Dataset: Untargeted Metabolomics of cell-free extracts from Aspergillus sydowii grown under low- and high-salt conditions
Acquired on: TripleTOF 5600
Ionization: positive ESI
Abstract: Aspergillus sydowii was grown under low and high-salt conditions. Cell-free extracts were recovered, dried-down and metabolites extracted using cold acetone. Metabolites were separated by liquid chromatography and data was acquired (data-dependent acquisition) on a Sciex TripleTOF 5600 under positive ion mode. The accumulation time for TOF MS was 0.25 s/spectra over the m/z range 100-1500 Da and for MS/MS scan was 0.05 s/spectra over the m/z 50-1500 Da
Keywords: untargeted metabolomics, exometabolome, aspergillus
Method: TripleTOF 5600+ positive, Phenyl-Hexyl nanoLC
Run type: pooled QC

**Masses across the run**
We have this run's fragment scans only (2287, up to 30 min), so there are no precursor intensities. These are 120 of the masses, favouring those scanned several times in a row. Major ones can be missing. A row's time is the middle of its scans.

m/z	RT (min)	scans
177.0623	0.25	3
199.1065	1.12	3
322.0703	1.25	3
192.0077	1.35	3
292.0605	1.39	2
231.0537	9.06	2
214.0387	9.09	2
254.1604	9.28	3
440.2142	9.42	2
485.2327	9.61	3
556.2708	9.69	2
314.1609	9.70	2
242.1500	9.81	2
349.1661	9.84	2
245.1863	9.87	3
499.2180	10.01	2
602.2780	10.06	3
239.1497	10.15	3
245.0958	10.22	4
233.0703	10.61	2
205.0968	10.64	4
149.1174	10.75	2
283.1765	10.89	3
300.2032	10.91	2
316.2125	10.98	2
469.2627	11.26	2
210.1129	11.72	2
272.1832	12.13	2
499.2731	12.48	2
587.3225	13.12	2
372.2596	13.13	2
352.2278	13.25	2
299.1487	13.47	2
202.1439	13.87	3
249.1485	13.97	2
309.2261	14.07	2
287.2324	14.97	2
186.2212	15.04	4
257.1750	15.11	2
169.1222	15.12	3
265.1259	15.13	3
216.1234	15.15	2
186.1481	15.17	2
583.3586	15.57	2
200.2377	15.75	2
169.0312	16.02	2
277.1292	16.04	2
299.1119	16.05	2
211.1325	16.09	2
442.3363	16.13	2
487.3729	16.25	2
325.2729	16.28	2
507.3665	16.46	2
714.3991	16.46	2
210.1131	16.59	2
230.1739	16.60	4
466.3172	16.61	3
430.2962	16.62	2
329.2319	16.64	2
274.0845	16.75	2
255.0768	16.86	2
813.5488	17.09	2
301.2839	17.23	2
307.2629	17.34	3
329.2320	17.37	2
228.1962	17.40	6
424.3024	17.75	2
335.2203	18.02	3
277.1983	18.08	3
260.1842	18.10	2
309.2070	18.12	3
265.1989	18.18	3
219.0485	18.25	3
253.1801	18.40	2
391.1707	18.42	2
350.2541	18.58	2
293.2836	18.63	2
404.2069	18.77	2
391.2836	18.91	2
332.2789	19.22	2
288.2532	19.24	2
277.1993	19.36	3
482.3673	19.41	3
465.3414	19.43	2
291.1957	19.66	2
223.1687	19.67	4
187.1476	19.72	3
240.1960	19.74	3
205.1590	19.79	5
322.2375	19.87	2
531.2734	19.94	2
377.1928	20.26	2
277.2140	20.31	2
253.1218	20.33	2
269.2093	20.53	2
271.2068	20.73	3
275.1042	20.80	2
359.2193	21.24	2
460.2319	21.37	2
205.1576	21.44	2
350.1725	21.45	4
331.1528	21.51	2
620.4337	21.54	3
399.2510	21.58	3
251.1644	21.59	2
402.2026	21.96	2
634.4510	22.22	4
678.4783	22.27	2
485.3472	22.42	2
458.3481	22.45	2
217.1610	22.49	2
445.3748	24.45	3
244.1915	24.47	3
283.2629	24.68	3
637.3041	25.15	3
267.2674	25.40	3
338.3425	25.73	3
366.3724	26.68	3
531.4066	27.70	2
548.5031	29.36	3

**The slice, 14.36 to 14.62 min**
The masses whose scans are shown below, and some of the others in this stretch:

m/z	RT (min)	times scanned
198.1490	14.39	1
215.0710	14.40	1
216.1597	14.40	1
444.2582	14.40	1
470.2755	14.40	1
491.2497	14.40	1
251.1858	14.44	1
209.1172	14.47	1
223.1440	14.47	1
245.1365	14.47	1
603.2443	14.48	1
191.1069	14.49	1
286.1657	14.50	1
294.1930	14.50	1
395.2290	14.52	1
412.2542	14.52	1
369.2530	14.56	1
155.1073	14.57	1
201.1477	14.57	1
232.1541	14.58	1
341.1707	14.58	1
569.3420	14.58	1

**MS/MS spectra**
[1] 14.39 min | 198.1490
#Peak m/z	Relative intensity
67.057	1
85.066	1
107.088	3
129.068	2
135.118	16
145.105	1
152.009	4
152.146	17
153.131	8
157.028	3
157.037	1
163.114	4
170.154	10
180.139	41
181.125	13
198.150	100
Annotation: Ion formula C11H20NO2+; adduct and structure open. This scan alone may not settle the call.
Structure candidates for C11H19NO2 [M+H]+, most likely first:
  10% azacyclododecane-2,12-dione, O=C1CCCCCCCCCC(=O)N1
  90% not listed
Peaks:
  198.150 precursor
  180.139 C11H18NO+
  170.154 C10H20NO+
  163.114 C11H15O+
  135.118 C10H15+

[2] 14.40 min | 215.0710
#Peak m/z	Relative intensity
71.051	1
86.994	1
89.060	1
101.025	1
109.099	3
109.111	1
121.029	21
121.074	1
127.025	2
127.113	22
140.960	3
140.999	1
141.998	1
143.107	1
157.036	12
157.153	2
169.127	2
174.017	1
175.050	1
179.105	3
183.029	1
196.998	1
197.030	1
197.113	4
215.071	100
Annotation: Best ion formula, uncertain: C13H11O3+.

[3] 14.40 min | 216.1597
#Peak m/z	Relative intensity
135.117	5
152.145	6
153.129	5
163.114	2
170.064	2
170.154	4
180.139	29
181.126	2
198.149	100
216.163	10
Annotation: Likely formula C11H21NO3 ([M+H]+, ion C11H22NO3+).
Structure candidates for C11H21NO3 [M+H]+, most likely first:
  19% 11-amino-11-oxoundecanoic acid, NC(=O)CCCCCCCCCC(=O)O (in silico)
  3% 11-amino-2-oxoundecanoic acid, NCCCCCCCCCC(=O)C(=O)O
  78% not listed
Peaks:
  216.163 precursor
  198.149 C11H20NO2+
  180.139 C11H18NO+
  153.129 C10H17O+
  152.145 C10H18N+
  135.117 C10H15+

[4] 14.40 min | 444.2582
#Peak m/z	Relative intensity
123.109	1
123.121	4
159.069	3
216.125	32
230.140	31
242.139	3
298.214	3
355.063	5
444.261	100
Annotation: Ranked ion formulas (unconfirmed): C22H38NO8+ 0.24.

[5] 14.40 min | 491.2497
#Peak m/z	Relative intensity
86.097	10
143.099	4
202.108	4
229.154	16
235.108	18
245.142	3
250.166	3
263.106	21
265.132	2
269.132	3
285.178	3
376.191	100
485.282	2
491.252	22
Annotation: Likely formula C24H34N4O7 ([M+H]+, ion C24H35N4O7+).
Structure candidates for C24H34N4O7 [M+H]+, most likely first:
  7% CC(C)CC(NC(=O)C(Cc1ccccc1)NC(=O)C(N)CC(=O)O)C(=O)N1CCCC1C(=O)O (in silico)
  6% CCC(C)C(NC(=O)C(Cc1ccccc1)NC(=O)C(N)CC(=O)O)C(=O)N1CCCC1C(=O)O (in silico)
  87% not listed
Peaks:
  491.252 precursor
  235.108 C12H15N2O3+
  229.154 C11H21N2O3+
  86.097 C5H12N+

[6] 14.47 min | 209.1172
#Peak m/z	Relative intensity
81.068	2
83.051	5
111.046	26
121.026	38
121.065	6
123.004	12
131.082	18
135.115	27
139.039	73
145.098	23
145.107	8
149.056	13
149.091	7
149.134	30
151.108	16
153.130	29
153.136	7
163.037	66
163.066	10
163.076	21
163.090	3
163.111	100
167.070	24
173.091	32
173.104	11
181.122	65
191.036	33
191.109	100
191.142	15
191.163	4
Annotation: Precursor loses CO to 181.122, C3H6 to 167.070, CH2O2 to 163.111, C2H6O to 163.076. Ranked ion formulas (unconfirmed): C12H17O3+ 0.89. The first would be C12H16O3 as [M+H]+. Assuming C12H17O3+: fragments: 191.109 C12H15O2+, 181.122 C11H17O2+, 167.070 C9H11O3+, 163.111 C11H15O+, 163.076 C10H11O2+, 139.039 C7H7O3+, 121.065 C8H9O+.

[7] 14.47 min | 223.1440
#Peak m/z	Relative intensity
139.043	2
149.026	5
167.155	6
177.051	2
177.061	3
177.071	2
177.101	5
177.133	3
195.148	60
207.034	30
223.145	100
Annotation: Ion formula C12H19N2O2+; adduct and structure open.
Peaks:
  223.145 precursor
  195.148 C11H19N2O+
  167.155 C10H19N2+

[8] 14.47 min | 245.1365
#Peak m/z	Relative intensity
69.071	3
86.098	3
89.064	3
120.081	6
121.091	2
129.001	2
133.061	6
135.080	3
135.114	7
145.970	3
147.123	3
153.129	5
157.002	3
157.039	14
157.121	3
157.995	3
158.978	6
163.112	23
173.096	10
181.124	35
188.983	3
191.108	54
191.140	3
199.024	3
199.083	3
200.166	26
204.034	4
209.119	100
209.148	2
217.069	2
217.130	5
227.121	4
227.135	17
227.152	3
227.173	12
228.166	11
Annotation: Ranked ion formulas (unconfirmed): C12H21O5+ 0.17.

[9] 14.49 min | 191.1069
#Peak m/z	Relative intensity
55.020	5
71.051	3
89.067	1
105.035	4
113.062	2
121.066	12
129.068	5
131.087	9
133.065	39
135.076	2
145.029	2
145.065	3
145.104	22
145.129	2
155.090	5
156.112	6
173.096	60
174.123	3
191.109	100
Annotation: Best ion formula, uncertain: C12H15O2+. Another ion of the same compound would help confirm this.
Peaks:
  191.109 precursor
  173.096 C12H13O+
  145.065 C10H9O+
  133.065 C9H9O+
  131.087 C10H11+
  121.066 C8H9O+
  105.035 C7H5O+

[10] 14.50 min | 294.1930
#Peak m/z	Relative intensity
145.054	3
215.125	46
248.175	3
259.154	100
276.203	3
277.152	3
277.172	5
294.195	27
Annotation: Likely formula C13H24O6 ([M+NH4]+, ion C13H28NO6+). This scan alone may not settle the call.
Structure candidates for C13H24O6 [M+NH4]+, most likely first:
  35% bis(2-hydroxyethyl) nonanedioate, O=C(CCCCCCCC(=O)OCCO)OCCO
  15% 9-[2-(2-hydroxyethoxy)ethoxy]-9-oxononanoic acid, O=C(O)CCCCCCCC(=O)OCCOCCO
  6% bis(2-hydroxyethyl) 2,2-di(propan-2-yl)propanedioate, CC(C)C(C(=O)OCCO)(C(=O)OCCO)C(C)C
  44% not listed
Peaks:
  294.195 precursor
  259.154 C13H23O5+

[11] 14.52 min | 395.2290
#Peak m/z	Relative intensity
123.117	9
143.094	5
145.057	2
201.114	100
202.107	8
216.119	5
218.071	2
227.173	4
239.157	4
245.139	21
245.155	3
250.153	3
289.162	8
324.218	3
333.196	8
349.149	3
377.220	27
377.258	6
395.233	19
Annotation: Precursor loses H2O to 377.220. Ranked ion formulas (unconfirmed): C19H31N4O5+ 0.22.

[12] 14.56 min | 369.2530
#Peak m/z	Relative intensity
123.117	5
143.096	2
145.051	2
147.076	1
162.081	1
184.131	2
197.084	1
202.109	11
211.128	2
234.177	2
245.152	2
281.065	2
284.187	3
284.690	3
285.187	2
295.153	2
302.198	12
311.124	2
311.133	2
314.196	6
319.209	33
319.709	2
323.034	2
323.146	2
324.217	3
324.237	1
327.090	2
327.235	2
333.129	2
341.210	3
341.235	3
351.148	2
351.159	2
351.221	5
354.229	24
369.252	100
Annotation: Ranked ion formulas (unconfirmed): C23H33N2O2+ 0.32.

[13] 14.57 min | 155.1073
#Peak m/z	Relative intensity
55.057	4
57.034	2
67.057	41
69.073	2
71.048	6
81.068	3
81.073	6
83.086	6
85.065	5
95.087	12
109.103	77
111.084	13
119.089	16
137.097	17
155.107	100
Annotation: Likely formula C9H14O2 ([M+H]+, ion C9H15O2+).
Peaks:
  155.107 precursor
  137.097 C9H13O+
  109.103 C8H13+
  95.087 C7H11+
  85.065 C5H9O+
  83.086 C6H11+
  71.048 C4H7O+

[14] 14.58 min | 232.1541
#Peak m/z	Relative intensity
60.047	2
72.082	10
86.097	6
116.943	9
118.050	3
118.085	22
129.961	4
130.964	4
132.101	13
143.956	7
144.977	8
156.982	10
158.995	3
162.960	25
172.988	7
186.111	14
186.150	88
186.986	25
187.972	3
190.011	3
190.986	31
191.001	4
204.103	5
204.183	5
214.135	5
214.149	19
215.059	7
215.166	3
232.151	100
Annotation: Precursor loses CH2O2 to 186.150. Low-mass fragments fit 86.097 C5H12N+, 72.082 C4H10N+.

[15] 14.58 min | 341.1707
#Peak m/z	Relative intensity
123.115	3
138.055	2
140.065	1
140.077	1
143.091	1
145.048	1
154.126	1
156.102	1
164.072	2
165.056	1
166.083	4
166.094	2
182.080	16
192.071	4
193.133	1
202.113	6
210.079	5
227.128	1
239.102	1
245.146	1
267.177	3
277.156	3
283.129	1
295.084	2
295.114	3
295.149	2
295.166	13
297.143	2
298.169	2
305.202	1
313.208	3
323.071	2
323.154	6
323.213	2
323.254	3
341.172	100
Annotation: Ion formula C16H25N2O6+; adduct and structure open. This scan alone may not settle the call.
Peaks:
  341.172 precursor
  297.143 C14H21N2O5+
  295.166 C15H23N2O4+
  283.129 C13H19N2O5+
  277.156 C15H21N2O3+
  239.102 C11H15N2O4+
  227.128 C12H19O4+
  193.133 C11H17N2O+
  165.056 C9H9O3+
  164.072 C9H10NO2+
  156.102 C8H14NO2+
  138.055 C7H8NO2+

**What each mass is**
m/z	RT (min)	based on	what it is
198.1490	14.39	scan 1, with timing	probably [M+H-H2O]+ of the molecule that gives 216.1597 (C11H21NO3)
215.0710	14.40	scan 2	tentatively C13H11O3+
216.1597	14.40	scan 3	probably C11H21NO3 [M+H]+
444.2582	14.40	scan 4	unassigned
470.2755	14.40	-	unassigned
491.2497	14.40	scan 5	probably C24H34N4O7 [M+H]+
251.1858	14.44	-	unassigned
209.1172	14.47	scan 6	unassigned
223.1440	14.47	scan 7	C12H19N2O2+
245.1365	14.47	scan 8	unassigned
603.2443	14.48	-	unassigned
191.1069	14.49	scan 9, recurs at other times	tentatively C12H15O2+ (perhaps background, or a peak's tail)
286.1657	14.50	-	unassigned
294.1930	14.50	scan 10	probably C13H24O6 [M+NH4]+
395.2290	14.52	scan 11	unassigned
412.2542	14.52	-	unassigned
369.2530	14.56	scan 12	unassigned
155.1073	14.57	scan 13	probably C9H14O2 [M+H]+
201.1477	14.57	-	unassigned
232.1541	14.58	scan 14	unassigned
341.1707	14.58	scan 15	probably C16H25N2O6+
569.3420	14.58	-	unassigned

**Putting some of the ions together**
- At 14.40 min, 2 masses probably come from one molecule, C11H21NO3: 216.1597 [M+H]+ and 198.1490 [M+H-H2O]+.